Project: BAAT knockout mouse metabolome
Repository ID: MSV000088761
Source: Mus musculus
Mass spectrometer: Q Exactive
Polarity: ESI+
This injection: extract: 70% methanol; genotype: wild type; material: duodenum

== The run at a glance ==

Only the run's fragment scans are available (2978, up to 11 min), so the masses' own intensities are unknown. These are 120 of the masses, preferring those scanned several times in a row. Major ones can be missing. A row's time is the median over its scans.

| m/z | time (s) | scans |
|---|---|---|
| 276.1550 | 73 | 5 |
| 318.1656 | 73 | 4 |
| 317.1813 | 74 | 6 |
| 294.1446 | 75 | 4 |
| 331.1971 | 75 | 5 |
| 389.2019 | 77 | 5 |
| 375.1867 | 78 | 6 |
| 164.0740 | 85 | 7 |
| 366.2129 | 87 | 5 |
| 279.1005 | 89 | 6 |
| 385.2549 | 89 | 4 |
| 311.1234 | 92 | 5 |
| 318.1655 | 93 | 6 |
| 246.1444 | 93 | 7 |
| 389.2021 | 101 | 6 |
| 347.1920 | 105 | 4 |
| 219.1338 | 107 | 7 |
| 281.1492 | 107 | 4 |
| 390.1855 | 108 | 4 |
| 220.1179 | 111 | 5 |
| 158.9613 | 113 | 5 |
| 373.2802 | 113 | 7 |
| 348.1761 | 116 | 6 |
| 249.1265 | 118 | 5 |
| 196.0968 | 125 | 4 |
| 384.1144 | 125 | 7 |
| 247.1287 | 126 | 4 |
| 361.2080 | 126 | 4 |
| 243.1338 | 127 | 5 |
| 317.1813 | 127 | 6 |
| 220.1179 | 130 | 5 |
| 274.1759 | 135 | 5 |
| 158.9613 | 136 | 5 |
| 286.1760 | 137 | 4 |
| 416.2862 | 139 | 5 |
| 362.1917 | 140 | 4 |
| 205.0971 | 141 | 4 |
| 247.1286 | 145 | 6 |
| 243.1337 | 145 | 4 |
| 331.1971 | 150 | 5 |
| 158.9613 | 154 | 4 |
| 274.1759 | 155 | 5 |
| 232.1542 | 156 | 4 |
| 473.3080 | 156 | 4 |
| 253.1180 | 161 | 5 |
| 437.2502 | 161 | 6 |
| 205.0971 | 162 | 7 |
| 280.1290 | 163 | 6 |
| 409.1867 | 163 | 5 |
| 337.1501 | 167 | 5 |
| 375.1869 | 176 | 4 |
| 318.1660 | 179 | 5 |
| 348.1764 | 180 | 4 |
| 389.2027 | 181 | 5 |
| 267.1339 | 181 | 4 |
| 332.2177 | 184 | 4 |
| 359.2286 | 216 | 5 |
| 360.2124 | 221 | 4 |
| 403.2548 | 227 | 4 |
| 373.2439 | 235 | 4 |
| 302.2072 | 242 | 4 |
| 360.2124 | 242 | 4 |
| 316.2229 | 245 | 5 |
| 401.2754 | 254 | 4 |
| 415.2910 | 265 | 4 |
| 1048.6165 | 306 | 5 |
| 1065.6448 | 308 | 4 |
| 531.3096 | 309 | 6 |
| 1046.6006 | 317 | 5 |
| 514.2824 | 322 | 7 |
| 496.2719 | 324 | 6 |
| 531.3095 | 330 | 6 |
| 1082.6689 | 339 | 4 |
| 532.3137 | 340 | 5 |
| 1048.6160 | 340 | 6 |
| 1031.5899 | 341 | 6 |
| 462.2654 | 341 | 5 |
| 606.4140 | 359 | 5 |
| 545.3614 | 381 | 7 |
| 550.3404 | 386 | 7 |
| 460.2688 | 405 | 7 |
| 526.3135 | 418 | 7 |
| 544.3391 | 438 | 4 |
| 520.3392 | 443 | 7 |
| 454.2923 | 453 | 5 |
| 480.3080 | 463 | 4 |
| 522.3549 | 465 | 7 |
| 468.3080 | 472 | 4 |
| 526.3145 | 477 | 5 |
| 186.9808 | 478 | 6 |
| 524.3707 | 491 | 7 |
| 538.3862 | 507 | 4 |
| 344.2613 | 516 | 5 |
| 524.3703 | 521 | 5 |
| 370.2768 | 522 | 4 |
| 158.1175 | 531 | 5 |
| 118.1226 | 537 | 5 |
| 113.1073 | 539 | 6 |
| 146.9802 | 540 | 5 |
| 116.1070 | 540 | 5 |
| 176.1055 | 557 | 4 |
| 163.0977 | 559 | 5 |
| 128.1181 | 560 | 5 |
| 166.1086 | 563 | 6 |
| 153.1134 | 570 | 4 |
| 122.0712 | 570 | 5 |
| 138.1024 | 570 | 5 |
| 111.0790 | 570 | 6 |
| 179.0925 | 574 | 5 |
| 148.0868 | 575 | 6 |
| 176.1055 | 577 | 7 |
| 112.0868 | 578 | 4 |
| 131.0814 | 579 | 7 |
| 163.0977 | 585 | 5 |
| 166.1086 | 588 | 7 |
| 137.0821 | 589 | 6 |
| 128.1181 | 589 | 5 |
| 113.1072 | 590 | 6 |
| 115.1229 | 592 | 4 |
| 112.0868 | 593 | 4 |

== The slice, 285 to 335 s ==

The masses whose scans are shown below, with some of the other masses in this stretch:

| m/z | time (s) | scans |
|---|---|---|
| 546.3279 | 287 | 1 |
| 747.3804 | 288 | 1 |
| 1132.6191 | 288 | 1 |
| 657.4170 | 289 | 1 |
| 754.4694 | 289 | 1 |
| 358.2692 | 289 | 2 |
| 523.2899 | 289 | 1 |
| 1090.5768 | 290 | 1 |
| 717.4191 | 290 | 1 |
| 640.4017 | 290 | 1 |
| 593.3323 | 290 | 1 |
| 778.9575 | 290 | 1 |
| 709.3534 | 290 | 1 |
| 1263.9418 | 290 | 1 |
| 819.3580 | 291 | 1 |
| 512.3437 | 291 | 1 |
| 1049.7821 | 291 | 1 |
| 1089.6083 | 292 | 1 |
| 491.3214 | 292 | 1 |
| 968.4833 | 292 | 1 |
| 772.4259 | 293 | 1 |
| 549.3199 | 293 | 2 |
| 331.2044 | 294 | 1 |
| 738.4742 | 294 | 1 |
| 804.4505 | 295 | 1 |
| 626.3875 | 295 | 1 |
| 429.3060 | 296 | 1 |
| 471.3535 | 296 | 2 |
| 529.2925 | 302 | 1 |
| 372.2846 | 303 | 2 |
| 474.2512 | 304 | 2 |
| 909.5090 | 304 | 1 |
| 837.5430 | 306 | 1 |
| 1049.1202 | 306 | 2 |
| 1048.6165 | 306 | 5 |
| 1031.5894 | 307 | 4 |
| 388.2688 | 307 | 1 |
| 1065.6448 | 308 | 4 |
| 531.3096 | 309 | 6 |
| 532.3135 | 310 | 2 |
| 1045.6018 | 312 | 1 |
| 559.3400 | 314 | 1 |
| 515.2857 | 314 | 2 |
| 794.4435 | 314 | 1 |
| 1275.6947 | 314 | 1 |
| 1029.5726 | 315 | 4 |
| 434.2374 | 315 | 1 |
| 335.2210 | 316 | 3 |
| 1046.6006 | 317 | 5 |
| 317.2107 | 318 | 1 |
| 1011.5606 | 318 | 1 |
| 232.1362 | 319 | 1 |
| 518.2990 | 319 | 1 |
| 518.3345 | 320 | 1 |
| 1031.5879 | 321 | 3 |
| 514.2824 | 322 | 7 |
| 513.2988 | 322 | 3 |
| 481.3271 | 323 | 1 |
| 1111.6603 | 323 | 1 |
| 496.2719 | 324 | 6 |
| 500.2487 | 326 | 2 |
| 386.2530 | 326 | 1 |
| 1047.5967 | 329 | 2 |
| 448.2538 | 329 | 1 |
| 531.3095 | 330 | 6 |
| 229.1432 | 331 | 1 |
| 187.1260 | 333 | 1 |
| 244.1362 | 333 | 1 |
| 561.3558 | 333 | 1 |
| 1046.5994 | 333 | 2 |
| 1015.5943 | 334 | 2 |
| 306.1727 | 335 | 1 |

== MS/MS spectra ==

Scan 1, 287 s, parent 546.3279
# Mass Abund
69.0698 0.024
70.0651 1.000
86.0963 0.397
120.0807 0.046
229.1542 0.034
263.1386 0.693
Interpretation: Ion formula probably C28H44N5O6+. Likely class: Polypeptides.
Peaks: 263.1386: C14H19N2O3+; 120.0807: C8H10N+; 86.0963: C5H12N+; 70.0651: C4H8N+

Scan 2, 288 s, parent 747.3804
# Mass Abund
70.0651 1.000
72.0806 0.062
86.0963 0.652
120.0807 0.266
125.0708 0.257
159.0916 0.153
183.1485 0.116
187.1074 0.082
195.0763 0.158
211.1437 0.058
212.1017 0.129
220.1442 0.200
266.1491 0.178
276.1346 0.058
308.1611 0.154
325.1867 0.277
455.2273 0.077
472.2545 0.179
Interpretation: Ion C38H51N8O8+, likely [M+H]+ of C38H50N8O8; structure open. Likely class: Polypeptides.
Peaks: 472.2545: C24H34N5O5+; 325.1867: C15H25N4O4+; 276.1346: C14H18N3O3+; 266.1491: C13H20N3O3+; 220.1442: C12H18N3O+; 212.1017: C7H12N6O2+•; 211.1437: C11H19N2O2+; 195.0763: C9H11N2O3+; 187.1074: C8H15N2O3+; 183.1485: C10H19N2O+; 159.0916: C10H11N2+; 125.0708: C6H9N2O+; 120.0807: C8H10N+; 86.0963: C5H12N+; 72.0806: C4H10N+; 70.0651: C4H8N+

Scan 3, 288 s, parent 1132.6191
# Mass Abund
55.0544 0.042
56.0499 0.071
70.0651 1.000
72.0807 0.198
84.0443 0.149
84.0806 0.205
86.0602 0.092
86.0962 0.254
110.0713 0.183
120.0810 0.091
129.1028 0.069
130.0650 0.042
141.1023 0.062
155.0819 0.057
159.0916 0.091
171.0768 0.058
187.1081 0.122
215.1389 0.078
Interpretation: Small ions: 171.0768 C7H11N2O3+, 159.0916 C10H11N2+, 155.0819 C7H11N2O2+, 141.1023 C7H13N2O+, 120.0810 C8H10N+, 110.0713 C5H8N3+, 86.0962 C5H12N+, 86.0602 C4H8NO+, 84.0806 C5H10N+, 84.0443 C4H6NO+, 72.0807 C4H10N+, 70.0651 C4H8N+, 56.0499 C3H6N+. Often a marker: 110.0713 (histidine immonium), 86.0962 (leucine or isoleucine immonium), 84.0806 (lysine or pipecolate immonium); isomers are possible.

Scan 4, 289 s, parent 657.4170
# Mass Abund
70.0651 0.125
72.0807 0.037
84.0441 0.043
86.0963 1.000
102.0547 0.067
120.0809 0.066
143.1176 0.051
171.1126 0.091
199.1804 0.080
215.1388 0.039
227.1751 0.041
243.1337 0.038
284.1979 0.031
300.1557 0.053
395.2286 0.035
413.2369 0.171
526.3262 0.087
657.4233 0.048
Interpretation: Small ions: 171.1126 C8H15N2O2+, 143.1176 C7H15N2O+, 120.0809 C8H10N+, 102.0547 C4H8NO2+, 86.0963 C5H12N+, 70.0651 C4H8N+. Often a marker: 86.0963 (leucine or isoleucine immonium); isomers are possible. Formula candidates: C31H57N6O9+ 0.46.

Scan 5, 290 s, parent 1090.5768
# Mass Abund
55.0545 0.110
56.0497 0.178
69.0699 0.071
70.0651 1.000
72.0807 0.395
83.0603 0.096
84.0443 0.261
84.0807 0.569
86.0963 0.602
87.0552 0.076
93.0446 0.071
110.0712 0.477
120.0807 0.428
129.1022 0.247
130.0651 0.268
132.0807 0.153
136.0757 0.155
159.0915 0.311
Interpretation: Small ions: 159.0915 C10H11N2+, 136.0757 C8H10NO+, 132.0807 C9H10N+, 130.0651 C9H8N+, 129.1022 C6H13N2O+, 120.0807 C8H10N+, 110.0712 C5H8N3+, 93.0446 C5H5N2+, 87.0552 C3H7N2O+, 86.0963 C5H12N+, 84.0807 C5H10N+, 84.0443 C4H6NO+, 83.0603 C4H7N2+, 72.0807 C4H10N+, 70.0651 C4H8N+, 69.0699 C5H9+, 56.0497 C3H6N+, 55.0545 C4H7+. Often a marker: 159.0915 (tryptophan immonium), 136.0757 (tyrosine immonium), 130.0651 (indole methylene); isomers are possible.

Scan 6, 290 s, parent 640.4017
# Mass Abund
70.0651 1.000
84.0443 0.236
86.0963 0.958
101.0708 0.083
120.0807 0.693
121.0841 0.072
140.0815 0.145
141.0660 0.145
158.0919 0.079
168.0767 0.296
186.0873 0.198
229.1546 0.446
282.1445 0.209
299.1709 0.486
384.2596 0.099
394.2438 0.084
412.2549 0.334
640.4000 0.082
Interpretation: Ion C30H54N7O8+, likely [M+H]+ of C30H53N7O8; structure open.
Peaks: 640.4000: C30H54N7O8+ (precursor); 412.2549: C19H34N5O5+; 299.1709: C13H23N4O4+; 282.1445: C13H20N3O4+; 229.1546: C11H21N2O3+; 186.0873: C7H12N3O3+; 168.0767: C7H10N3O2+; 158.0919: C6H12N3O2+; 141.0660: C6H9N2O2+; 140.0815: C6H10N3O+; 120.0807: C8H10N+; 101.0708: C4H9N2O+; 86.0963: C5H12N+; 84.0443: C4H6NO+; 70.0651: C4H8N+

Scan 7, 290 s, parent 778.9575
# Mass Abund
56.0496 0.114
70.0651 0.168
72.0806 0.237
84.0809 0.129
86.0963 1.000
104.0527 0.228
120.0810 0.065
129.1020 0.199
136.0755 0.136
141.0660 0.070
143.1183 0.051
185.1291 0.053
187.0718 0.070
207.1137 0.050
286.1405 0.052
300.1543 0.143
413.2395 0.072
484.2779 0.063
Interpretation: Small ions: 143.1183 C7H15N2O+, 141.0660 C6H9N2O2+, 136.0755 C8H10NO+, 129.1020 C6H13N2O+, 120.0810 C8H10N+, 86.0963 C5H12N+, 84.0809 C5H10N+, 72.0806 C4H10N+, 70.0651 C4H8N+, 56.0496 C3H6N+. Often a marker: 86.0963 (leucine or isoleucine immonium), 70.0651 (proline immonium); isomers are possible.

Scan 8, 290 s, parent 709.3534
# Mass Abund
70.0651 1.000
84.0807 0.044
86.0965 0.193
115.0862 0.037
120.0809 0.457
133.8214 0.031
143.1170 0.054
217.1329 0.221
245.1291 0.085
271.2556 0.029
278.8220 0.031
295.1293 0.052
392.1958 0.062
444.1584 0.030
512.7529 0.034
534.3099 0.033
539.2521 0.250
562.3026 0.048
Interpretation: Ion C36H49N6O9+, likely [M+H]+ of C36H48N6O9; structure open.
Peaks: 539.2521: C33H35N2O5+; 392.1958: C23H26N3O3+; 245.1291: C14H17N2O2+; 217.1329: C13H17N2O+; 143.1170: C7H15N2O+; 120.0809: C8H10N+; 86.0965: C5H12N+; 84.0807: C5H10N+; 70.0651: C4H8N+

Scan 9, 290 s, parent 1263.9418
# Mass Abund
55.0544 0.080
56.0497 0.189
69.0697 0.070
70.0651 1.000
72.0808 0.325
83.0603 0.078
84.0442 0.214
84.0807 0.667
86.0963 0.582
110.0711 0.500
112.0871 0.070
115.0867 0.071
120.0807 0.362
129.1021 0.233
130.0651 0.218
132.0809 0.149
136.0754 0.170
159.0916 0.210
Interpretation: Small ions: 159.0916 C10H11N2+, 136.0754 C8H10NO+, 132.0809 C9H10N+, 130.0651 C9H8N+, 129.1021 C6H13N2O+, 120.0807 C8H10N+, 115.0867 C5H11N2O+, 112.0871 C5H10N3+, 110.0711 C5H8N3+, 86.0963 C5H12N+, 84.0807 C5H10N+, 84.0442 C4H6NO+, 83.0603 C4H7N2+, 72.0808 C4H10N+, 70.0651 C4H8N+, 69.0697 C5H9+, 56.0497 C3H6N+, 55.0544 C4H7+. Often a marker: 159.0916 (tryptophan immonium), 136.0754 (tyrosine immonium), 130.0651 (indole methylene); isomers are possible.

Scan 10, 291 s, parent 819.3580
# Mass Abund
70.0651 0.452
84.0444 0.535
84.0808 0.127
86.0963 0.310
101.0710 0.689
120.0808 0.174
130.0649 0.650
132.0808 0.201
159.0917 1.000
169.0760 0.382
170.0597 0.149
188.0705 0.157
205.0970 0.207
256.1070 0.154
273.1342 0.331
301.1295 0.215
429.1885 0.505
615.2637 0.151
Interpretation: Small ions: 159.0917 C10H11N2+, 132.0808 C9H10N+, 130.0649 C9H8N+, 120.0808 C8H10N+, 101.0710 C4H9N2O+, 86.0963 C5H12N+, 84.0808 C5H10N+, 84.0444 C4H6NO+, 70.0651 C4H8N+. Often a marker: 159.0917 (tryptophan immonium), 130.0649 (indole methylene), 120.0808 (phenylalanine immonium); isomers are possible.

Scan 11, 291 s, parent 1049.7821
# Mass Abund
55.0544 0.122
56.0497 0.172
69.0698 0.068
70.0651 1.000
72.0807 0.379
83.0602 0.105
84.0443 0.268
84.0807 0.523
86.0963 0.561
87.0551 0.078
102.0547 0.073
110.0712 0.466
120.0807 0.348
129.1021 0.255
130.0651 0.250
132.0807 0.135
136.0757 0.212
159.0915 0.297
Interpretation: Small ions: 159.0915 C10H11N2+, 136.0757 C8H10NO+, 132.0807 C9H10N+, 130.0651 C9H8N+, 129.1021 C6H13N2O+, 120.0807 C8H10N+, 110.0712 C5H8N3+, 102.0547 C4H8NO2+, 87.0551 C3H7N2O+, 86.0963 C5H12N+, 84.0807 C5H10N+, 84.0443 C4H6NO+, 83.0602 C4H7N2+, 72.0807 C4H10N+, 70.0651 C4H8N+, 69.0698 C5H9+, 56.0497 C3H6N+, 55.0544 C4H7+. Often a marker: 159.0915 (tryptophan immonium), 136.0757 (tyrosine immonium), 130.0651 (indole methylene); isomers are possible.

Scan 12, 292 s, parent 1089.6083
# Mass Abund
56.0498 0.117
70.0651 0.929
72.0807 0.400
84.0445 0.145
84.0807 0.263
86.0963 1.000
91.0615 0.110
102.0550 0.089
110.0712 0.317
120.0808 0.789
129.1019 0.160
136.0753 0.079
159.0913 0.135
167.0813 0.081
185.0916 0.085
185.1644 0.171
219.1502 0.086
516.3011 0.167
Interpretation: Small ions: 167.0813 C8H11N2O2+, 159.0913 C10H11N2+, 136.0753 C8H10NO+, 129.1019 C6H13N2O+, 120.0808 C8H10N+, 110.0712 C5H8N3+, 102.0550 C4H8NO2+, 86.0963 C5H12N+, 84.0807 C5H10N+, 84.0445 C4H6NO+, 72.0807 C4H10N+, 70.0651 C4H8N+, 56.0498 C3H6N+. Often a marker: 120.0808 (phenylalanine immonium), 110.0712 (histidine immonium), 86.0963 (leucine or isoleucine immonium); isomers are possible.

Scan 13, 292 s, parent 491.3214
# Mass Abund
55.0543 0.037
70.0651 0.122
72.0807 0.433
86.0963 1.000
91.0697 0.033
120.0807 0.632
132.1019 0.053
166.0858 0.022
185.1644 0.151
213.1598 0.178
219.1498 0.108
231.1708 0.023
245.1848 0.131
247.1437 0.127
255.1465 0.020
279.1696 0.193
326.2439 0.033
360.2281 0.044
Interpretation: [M+H]+ of C26H42N4O5; a weak lead is CC(C)CC(N)C(=O)NC(CC(C)C)C(=O)NC(C(=O)NC(Cc1ccccc1)C(=O)O)C(C)C or something close to it.
Peaks: 360.2281: C20H30N3O3+; 279.1696: C15H23N2O3+; 247.1437: C14H19N2O2+; 245.1848: C12H25N2O3+; 219.1498: C13H19N2O+; 213.1598: C11H21N2O2+; 185.1644: C10H21N2O+; 132.1019: C6H14NO2+; 120.0807: C8H10N+; 86.0963: C5H12N+; 72.0807: C4H10N+; 70.0651: C4H8N+

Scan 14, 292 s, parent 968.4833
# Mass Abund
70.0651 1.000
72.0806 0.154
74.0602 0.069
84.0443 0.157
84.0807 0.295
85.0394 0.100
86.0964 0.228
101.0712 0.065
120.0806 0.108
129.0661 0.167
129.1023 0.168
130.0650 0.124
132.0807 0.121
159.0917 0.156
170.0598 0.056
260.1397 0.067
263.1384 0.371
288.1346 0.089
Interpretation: Small ions: 159.0917 C10H11N2+, 132.0807 C9H10N+, 130.0650 C9H8N+, 129.1023 C6H13N2O+, 129.0661 C5H9N2O2+, 120.0806 C8H10N+, 101.0712 C4H9N2O+, 86.0964 C5H12N+, 85.0394 C3H5N2O+, 84.0807 C5H10N+, 84.0443 C4H6NO+, 74.0602 C3H8NO+, 72.0806 C4H10N+, 70.0651 C4H8N+. Often a marker: 159.0917 (tryptophan immonium), 86.0964 (leucine or isoleucine immonium), 84.0807 (lysine or pipecolate immonium); isomers are possible.

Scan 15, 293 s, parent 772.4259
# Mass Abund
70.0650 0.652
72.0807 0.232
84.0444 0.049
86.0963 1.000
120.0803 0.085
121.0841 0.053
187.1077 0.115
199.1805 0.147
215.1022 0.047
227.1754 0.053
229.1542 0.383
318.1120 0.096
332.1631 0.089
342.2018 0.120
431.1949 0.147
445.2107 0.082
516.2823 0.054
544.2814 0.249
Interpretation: Small ions: 120.0803 C8H10N+, 86.0963 C5H12N+, 72.0807 C4H10N+, 70.0650 C4H8N+. Often a marker: 86.0963 (leucine or isoleucine immonium), 70.0650 (proline immonium); isomers are possible.

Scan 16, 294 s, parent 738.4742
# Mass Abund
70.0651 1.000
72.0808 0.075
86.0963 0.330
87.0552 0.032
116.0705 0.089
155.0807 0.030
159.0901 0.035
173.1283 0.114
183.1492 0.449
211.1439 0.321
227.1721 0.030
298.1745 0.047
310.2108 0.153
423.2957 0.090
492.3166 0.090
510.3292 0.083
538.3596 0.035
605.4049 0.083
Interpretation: Ion C36H64N7O9+, likely [M+H]+ of C36H63N7O9; structure open. Likely class: Polypeptides.
Peaks: 510.3292: C25H44N5O6+; 310.2108: C14H26N6O2+•; 211.1439: C11H19N2O2+; 183.1492: C10H19N2O+; 173.1283: C8H17N2O2+; 116.0705: C5H10NO2+; 86.0963: C5H12N+; 72.0808: C4H10N+; 70.0651: C4H8N+

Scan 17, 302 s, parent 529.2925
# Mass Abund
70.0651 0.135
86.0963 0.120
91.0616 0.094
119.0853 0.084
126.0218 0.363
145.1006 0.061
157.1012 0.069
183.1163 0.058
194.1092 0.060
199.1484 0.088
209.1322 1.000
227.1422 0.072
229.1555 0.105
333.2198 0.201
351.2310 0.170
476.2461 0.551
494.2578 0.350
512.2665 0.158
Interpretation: Ion C26H45N2O7S+, likely [M+NH4]+ of C26H41NO7S; structure open.
Chance of each structure for C26H41NO7S [M+NH4]+: CC(CCC(=O)NCCS(=O)(=O)O)C1CCC2C3C(O)CC4=CC(=O)CCC4(C)C3CC(O)C12C (in silico) 12%; none of these 88%
Peaks: 512.2665: C26H42NO7S+ loss of NH3; 494.2578: C26H40NO6S+ loss of H2O + NH3; 476.2461: C26H38NO5S+ loss of 2 H2O + NH3; 227.1422: C16H19O+; 199.1484: C15H19+; 183.1163: C14H15+; 157.1012: C12H13+; 145.1006: C11H13+; 126.0218: C2H8NO3S+; 119.0853: C9H11+; 86.0963: C5H12N+; 70.0651: C4H8N+

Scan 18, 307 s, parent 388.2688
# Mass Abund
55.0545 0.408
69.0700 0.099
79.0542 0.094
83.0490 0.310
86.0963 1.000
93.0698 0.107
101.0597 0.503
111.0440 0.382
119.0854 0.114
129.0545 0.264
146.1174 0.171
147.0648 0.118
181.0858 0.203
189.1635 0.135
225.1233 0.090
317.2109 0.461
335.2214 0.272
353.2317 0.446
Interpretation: Ion formula C20H38NO6+; adduct and structure open.
Peaks: 353.2317: C20H33O5+ loss of H2O + NH3; 335.2214: C20H31O4+ loss of 2 H2O + NH3; 317.2109: C20H29O3+; 189.1635: C14H21+; 181.0858: C10H13O3+; 147.0648: C6H11O4+; 129.0545: C6H9O3+; 119.0854: C9H11+; 111.0440: C6H7O2+; 101.0597: C5H9O2+; 93.0698: C7H9+; 83.0490: C5H7O+; 79.0542: C6H7+; 69.0700: C5H9+; 55.0545: C4H7+

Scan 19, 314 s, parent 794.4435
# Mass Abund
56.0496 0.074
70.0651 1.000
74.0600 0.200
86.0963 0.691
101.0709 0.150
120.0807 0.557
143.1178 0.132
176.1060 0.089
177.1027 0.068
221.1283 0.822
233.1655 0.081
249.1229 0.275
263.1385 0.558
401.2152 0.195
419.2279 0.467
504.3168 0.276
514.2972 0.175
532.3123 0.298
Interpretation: Small ions: 143.1178 C7H15N2O+, 120.0807 C8H10N+, 101.0709 C4H9N2O+, 86.0963 C5H12N+, 74.0600 C3H8NO+, 70.0651 C4H8N+, 56.0496 C3H6N+. Often a marker: 120.0807 (phenylalanine immonium), 86.0963 (leucine or isoleucine immonium), 70.0651 (proline immonium); isomers are possible.

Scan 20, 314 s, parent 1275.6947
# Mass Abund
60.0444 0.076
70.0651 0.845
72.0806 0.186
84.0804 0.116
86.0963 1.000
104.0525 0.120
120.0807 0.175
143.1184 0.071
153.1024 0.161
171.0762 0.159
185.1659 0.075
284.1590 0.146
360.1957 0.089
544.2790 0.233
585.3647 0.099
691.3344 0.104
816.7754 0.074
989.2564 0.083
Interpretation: Small ions: 171.0762 C7H11N2O3+, 153.1024 C8H13N2O+, 120.0807 C8H10N+, 86.0963 C5H12N+, 84.0804 C5H10N+, 72.0806 C4H10N+, 70.0651 C4H8N+, 60.0444 C2H6NO+. Often a marker: 120.0807 (phenylalanine immonium), 86.0963 (leucine or isoleucine immonium), 70.0651 (proline immonium); isomers are possible.

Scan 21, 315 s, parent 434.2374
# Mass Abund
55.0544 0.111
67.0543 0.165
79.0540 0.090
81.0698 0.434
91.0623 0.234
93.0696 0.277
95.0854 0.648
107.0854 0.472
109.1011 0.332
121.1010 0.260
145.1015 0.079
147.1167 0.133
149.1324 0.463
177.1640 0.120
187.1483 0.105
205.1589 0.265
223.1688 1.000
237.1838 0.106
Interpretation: Ion formula probably C20H36NO9+.
Peaks: 237.1838: C15H25O2+; 223.1688: C14H23O2+; 205.1589: C14H21O+; 187.1483: C14H19+; 177.1640: C13H21+; 149.1324: C11H17+; 147.1167: C11H15+; 145.1015: C11H13+; 121.1010: C9H13+; 109.1011: C8H13+; 107.0854: C8H11+; 95.0854: C7H11+; 93.0696: C7H9+; 81.0698: C6H9+; 79.0540: C6H7+; 67.0543: C5H7+; 55.0544: C4H7+

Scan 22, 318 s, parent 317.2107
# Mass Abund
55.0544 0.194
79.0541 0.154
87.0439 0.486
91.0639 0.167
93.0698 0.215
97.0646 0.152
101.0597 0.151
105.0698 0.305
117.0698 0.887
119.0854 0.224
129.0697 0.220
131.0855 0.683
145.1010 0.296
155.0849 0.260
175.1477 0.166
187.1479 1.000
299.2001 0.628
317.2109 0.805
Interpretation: Ion formula C20H29O3+; adduct and structure open.
Peaks: 317.2109: C20H29O3+ (precursor); 299.2001: C20H27O2+ loss of H2O; 187.1479: C14H19+; 175.1477: C13H19+; 155.0849: C12H11+; 145.1010: C11H13+; 131.0855: C10H11+; 129.0697: C10H9+; 119.0854: C9H11+; 117.0698: C9H9+; 105.0698: C8H9+; 101.0597: C5H9O2+; 97.0646: C6H9O+; 93.0698: C7H9+; 87.0439: C4H7O2+; 79.0541: C6H7+; 55.0544: C4H7+

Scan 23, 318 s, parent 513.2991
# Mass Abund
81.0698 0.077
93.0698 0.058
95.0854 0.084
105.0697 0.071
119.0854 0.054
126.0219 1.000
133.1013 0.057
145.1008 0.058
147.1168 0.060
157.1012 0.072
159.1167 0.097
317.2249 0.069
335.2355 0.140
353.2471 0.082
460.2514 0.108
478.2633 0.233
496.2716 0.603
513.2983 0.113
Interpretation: Ion C26H45N2O6S+, likely [M+NH4]+ of C26H41NO6S; structure open.
Chance of each structure for C26H41NO6S [M+NH4]+: CC(CCC(=O)NCCS(=O)(=O)O)C1CCC2C3C(=O)CC4CC(=O)CCC4(C)C3CCC12C (in silico) 11%; CC(CCC(=O)NCCS(=O)(=O)O)C1CCC2C3CCC4CC(O)CCC4(C)C3=CC(=O)C12C (in silico) 3%; none of these 86%
Peaks: 513.2983: C26H45N2O6S+ (precursor); 496.2716: C26H42NO6S+ loss of NH3; 478.2633: C26H40NO5S+ loss of H2O + NH3; 460.2514: C26H38NO4S+ loss of 2 H2O + NH3; 159.1167: C12H15+; 157.1012: C12H13+; 147.1168: C11H15+; 145.1008: C11H13+; 133.1013: C10H13+; 126.0219: C2H8NO3S+; 119.0854: C9H11+; 105.0697: C8H9+; 95.0854: C7H11+; 93.0698: C7H9+; 81.0698: C6H9+

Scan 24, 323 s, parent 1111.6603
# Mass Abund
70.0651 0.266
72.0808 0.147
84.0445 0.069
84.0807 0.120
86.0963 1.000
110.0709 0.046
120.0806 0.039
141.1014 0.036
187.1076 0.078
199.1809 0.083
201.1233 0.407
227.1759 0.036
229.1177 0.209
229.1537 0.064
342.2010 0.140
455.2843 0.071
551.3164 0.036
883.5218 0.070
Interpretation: Small ions: 86.0963 C5H12N+, 84.0807 C5H10N+, 84.0445 C4H6NO+, 72.0808 C4H10N+, 70.0651 C4H8N+. Often a marker: 86.0963 (leucine or isoleucine immonium), 70.0651 (proline immonium); isomers are possible.

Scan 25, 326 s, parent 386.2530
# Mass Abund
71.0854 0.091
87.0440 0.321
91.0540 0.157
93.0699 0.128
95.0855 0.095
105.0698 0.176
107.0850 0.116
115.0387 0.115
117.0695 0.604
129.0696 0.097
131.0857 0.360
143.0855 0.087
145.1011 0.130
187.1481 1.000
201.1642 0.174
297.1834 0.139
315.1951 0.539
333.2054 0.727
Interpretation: Ion C20H36NO6+, likely [M+NH4]+ of C20H32O6; structure open.
Peaks: 333.2054: C20H29O4+ loss of 2 H2O + NH3; 315.1951: C20H27O3+; 201.1642: C15H21+; 187.1481: C14H19+; 145.1011: C11H13+; 143.0855: C11H11+; 131.0857: C10H11+; 129.0696: C10H9+; 117.0695: C9H9+; 115.0387: C5H7O3+; 107.0850: C8H11+; 105.0698: C8H9+; 95.0855: C7H11+; 93.0699: C7H9+; 91.0540: C7H7+; 87.0440: C4H7O2+; 71.0854: C5H11+

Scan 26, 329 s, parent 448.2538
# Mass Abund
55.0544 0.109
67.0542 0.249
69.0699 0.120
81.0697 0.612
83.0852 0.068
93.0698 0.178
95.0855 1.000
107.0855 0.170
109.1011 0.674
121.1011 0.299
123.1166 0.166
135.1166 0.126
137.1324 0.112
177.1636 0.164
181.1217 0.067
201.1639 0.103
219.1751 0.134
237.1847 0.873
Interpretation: Ion C21H38NO9+, likely [M+NH4]+ of C21H34O9; structure open.
Peaks: 237.1847: C15H25O2+; 219.1751: C15H23O+; 201.1639: C15H21+; 181.1217: C11H17O2+; 177.1636: C13H21+; 137.1324: C10H17+; 135.1166: C10H15+; 123.1166: C9H15+; 121.1011: C9H13+; 109.1011: C8H13+; 107.0855: C8H11+; 95.0855: C7H11+; 93.0698: C7H9+; 83.0852: C6H11+; 81.0697: C6H9+; 69.0699: C5H9+; 67.0542: C5H7+; 55.0544: C4H7+

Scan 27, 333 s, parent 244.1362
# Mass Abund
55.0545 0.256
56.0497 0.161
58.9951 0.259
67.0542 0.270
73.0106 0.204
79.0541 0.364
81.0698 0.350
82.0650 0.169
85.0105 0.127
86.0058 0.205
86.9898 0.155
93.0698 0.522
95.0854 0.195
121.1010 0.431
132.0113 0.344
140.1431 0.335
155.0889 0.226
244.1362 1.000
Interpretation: Ion formula C12H22NO2S+; adduct and structure open.
Peaks: 244.1362: C12H22NO2S+ (precursor); 155.0889: C9H15S+ loss of C3H7NO2; 140.1431: C9H18N+; 132.0113: C4H6NO2S+; 121.1010: C9H13+; 95.0854: C7H11+; 93.0698: C7H9+; 86.9898: C3H3OS+; 86.0058: C3H4NS+; 85.0105: C4H5S+; 82.0650: C5H8N+; 81.0698: C6H9+; 79.0541: C6H7+; 73.0106: C3H5S+; 67.0542: C5H7+; 58.9951: C2H3S+; 56.0497: C3H6N+; 55.0545: C4H7+

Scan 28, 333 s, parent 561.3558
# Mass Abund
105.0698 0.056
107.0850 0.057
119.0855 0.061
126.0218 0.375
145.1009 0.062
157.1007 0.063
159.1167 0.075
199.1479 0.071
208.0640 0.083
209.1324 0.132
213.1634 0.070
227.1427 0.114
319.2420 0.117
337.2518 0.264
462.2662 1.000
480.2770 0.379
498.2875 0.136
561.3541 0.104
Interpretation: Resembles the [M+NH4]+ spectrum of a known compound (CC(CCC(=O)O)C1CCC2C3C(O)CC4CC(NCCS(=O)(=O)O)CCC4(C)C3CC(O)C12C, m/z 533.3255); the precursor differs by +C2H4. That gives C28H49NO7S ([M+NH4]+). The formula is firmer than the structure.
Peaks: 561.3541: C28H53N2O7S+ (precursor); 498.2875: C26H44NO6S+; 480.2770: C26H42NO5S+; 462.2662: C26H40NO4S+; 337.2518: C16H37N2O3S+; 319.2420: C16H35N2O2S+; 227.1427: C16H19O+; 213.1634: C16H21+; 199.1479: C15H19+; 159.1167: C12H15+; 157.1007: C12H13+; 145.1009: C11H13+; 126.0218: C2H8NO3S+; 119.0855: C9H11+; 107.0850: C8H11+; 105.0698: C8H9+

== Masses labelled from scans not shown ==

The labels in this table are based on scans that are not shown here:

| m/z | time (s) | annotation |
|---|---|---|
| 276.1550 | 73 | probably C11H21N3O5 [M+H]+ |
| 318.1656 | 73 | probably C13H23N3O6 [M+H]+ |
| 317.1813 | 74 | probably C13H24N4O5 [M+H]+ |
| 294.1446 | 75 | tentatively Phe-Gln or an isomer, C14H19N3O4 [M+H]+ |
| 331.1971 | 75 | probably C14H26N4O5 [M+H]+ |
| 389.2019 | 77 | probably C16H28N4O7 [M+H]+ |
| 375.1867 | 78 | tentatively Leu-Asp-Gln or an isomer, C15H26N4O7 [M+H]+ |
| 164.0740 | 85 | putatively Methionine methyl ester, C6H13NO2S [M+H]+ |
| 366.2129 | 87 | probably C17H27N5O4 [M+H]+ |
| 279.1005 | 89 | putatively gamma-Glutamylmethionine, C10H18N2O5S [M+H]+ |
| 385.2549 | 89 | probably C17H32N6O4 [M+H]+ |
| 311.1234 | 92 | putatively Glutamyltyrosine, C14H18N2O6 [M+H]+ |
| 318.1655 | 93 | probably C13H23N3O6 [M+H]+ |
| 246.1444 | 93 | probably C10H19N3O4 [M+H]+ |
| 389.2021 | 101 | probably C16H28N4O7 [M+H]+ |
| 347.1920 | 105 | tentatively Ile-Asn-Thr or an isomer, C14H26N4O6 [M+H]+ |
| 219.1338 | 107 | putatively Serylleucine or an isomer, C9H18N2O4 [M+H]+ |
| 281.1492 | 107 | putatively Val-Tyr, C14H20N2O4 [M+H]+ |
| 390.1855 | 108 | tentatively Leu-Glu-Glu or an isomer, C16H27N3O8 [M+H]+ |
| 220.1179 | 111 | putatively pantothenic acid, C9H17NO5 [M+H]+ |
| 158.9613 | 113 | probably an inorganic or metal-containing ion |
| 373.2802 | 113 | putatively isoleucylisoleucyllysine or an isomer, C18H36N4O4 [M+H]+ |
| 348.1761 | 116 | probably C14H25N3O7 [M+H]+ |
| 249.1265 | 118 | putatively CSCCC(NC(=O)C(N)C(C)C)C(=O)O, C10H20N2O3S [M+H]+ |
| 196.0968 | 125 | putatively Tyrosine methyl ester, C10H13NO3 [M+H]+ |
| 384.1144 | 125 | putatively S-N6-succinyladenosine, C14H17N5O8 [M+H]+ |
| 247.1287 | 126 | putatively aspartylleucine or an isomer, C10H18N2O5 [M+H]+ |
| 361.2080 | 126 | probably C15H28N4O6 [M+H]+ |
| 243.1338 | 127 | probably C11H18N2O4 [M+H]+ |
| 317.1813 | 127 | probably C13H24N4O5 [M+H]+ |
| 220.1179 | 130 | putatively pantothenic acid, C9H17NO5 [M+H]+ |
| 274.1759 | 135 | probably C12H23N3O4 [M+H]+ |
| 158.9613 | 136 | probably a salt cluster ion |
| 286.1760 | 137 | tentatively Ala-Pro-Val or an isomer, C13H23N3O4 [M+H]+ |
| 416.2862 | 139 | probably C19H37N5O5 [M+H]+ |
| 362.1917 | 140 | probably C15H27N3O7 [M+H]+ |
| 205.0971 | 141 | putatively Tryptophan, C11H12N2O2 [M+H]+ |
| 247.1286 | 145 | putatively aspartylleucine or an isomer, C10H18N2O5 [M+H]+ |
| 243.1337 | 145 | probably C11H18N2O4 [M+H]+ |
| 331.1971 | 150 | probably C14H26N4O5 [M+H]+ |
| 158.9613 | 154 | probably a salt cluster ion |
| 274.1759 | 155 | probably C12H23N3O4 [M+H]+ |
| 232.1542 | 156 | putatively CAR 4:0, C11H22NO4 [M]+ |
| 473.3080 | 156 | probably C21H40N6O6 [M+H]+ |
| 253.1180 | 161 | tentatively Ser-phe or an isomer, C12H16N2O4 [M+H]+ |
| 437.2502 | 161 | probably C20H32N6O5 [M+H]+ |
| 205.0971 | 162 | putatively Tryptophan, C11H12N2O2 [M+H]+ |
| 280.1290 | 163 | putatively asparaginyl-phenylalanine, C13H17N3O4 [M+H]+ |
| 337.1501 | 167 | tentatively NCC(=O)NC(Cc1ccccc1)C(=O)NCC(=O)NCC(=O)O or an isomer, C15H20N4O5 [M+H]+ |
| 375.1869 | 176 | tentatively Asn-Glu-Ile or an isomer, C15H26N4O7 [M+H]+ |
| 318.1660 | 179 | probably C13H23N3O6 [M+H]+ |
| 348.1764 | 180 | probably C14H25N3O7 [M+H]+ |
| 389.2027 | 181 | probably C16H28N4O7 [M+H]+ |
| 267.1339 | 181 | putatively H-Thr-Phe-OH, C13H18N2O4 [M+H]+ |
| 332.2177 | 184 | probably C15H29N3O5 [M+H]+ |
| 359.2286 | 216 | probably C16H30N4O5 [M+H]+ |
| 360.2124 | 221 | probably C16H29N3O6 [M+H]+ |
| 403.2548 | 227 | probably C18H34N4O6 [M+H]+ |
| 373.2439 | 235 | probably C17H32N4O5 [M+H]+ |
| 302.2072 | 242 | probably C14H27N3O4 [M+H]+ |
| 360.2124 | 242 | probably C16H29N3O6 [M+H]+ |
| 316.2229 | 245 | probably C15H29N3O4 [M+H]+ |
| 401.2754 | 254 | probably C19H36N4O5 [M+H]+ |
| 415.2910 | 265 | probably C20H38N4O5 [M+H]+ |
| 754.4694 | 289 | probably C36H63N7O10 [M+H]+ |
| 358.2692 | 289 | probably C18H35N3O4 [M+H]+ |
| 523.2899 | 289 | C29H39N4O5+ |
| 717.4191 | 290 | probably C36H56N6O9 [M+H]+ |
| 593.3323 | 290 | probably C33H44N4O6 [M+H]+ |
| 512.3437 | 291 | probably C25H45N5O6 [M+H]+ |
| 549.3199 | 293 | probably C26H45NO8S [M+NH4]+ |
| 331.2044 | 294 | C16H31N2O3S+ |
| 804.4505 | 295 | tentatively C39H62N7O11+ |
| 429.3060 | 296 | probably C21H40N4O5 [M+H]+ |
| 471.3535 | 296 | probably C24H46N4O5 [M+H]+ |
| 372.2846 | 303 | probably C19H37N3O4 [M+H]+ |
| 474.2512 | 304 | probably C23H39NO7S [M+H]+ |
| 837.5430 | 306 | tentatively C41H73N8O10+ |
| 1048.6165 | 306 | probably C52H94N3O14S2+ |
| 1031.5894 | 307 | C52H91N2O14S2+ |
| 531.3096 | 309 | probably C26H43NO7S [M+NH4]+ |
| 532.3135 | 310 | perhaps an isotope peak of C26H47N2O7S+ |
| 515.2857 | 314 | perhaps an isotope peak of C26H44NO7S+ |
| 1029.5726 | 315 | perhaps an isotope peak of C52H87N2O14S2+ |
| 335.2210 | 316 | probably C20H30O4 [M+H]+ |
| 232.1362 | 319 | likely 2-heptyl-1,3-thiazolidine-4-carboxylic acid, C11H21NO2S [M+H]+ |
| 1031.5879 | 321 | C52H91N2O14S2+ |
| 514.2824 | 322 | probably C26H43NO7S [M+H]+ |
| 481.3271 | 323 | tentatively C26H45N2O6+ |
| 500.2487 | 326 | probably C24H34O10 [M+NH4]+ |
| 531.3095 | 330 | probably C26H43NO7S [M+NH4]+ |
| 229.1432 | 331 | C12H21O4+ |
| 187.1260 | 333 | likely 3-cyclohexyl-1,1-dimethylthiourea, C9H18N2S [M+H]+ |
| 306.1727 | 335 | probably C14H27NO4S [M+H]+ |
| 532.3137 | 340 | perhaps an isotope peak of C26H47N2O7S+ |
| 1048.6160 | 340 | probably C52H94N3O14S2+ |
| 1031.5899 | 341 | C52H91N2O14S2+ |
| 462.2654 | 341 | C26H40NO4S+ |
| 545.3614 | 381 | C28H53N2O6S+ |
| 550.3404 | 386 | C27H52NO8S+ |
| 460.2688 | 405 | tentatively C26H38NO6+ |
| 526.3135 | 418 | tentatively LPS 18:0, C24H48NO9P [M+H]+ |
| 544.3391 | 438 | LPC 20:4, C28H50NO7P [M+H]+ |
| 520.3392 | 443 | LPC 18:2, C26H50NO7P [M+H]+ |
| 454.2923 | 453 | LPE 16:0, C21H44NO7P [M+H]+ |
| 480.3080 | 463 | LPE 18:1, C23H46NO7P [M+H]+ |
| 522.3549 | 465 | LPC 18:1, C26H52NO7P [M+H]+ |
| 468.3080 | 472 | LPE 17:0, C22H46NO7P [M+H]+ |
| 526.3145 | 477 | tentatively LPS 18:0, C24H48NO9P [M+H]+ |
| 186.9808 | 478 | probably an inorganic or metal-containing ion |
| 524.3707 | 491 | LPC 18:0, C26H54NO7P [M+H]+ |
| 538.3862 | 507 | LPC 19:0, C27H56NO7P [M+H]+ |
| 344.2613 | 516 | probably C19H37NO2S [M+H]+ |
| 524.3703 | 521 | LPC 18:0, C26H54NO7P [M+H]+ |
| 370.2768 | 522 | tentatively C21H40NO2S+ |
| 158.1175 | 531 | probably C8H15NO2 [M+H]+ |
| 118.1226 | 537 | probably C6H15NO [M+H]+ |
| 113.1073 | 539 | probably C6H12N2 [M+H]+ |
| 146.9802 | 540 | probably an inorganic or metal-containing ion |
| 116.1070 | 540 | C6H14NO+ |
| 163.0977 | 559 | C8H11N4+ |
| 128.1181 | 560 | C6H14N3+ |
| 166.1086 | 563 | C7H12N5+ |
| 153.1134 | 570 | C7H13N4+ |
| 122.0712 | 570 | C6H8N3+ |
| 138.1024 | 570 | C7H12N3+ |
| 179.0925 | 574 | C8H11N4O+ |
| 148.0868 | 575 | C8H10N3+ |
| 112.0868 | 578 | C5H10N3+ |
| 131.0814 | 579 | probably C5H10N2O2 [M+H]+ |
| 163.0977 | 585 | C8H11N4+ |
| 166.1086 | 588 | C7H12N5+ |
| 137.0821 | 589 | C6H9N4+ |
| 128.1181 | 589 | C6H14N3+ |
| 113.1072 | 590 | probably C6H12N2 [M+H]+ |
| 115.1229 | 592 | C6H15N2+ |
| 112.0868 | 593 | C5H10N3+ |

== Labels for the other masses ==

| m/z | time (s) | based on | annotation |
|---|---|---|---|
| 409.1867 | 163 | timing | probably [2M+H]+ of the molecule that gives 205.0971 (putatively Tryptophan) |
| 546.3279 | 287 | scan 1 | tentatively C28H44N5O6+ |
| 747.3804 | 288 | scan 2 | probably C38H50N8O8 [M+H]+ |
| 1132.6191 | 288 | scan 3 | unlabelled |
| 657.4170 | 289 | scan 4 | unlabelled |
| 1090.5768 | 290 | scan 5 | unlabelled |
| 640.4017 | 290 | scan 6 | probably C30H53N7O8 [M+H]+ |
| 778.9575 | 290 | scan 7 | unlabelled |
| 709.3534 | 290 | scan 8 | probably C36H48N6O9 [M+H]+ |
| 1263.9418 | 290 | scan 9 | unlabelled |
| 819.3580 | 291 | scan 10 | unlabelled |
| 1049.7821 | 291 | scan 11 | unlabelled |
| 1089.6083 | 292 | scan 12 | unlabelled |
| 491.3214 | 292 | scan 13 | tentatively CC(C)CC(N)C(=O)NC(CC(C)C)C(=O)NC(C(=O)NC(Cc1ccccc1)C(=O)O)C(C)C or an isomer, C26H42N4O5 [M+H]+ |
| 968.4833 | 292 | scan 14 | unlabelled |
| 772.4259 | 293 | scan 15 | unlabelled |
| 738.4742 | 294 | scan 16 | probably C36H63N7O9 [M+H]+ |
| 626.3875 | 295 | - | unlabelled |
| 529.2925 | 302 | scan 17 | probably C26H41NO7S [M+NH4]+ |
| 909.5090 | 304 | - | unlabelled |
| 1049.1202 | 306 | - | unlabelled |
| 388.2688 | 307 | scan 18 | C20H38NO6+ |
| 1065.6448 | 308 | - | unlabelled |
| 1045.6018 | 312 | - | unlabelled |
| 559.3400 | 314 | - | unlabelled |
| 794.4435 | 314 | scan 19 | unlabelled |
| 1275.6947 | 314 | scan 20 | unlabelled |
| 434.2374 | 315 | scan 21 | tentatively C20H36NO9+ |
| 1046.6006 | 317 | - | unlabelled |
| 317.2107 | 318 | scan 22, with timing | probably [M+H-H2O]+ of the molecule that gives 335.2210 (C20H30O4) |
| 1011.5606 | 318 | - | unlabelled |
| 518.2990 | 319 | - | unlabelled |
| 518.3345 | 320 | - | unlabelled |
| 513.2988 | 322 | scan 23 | probably C26H41NO6S [M+NH4]+ |
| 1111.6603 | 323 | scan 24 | unlabelled |
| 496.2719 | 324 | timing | probably [M+H]+ of the molecule that gives 513.2988 (C26H41NO6S) |
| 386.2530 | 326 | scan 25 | probably C20H32O6 [M+NH4]+ |
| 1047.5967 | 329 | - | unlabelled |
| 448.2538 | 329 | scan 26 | probably C21H34O9 [M+NH4]+ |
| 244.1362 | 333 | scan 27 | C12H22NO2S+ |
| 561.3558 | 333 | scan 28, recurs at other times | probably C28H49NO7S [M+NH4]+ (perhaps background, or a peak's tail) |
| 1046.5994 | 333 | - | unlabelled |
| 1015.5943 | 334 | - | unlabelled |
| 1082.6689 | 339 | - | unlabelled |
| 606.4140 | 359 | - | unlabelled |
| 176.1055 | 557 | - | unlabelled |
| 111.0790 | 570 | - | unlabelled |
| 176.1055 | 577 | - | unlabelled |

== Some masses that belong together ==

- At 162 s, 2 masses probably come from one molecule, putatively Tryptophan (C11H12N2O2): 205.0971 [M+H]+ and 409.1867 [2M+H]+.
- At 316 s, 2 masses probably come from one molecule, C20H30O4: 335.2210 [M+H]+ and 317.2107 [M+H-H2O]+.
- At 322 s, 2 masses probably come from one molecule, C26H41NO6S: 513.2988 [M+NH4]+ and 496.2719 [M+H]+.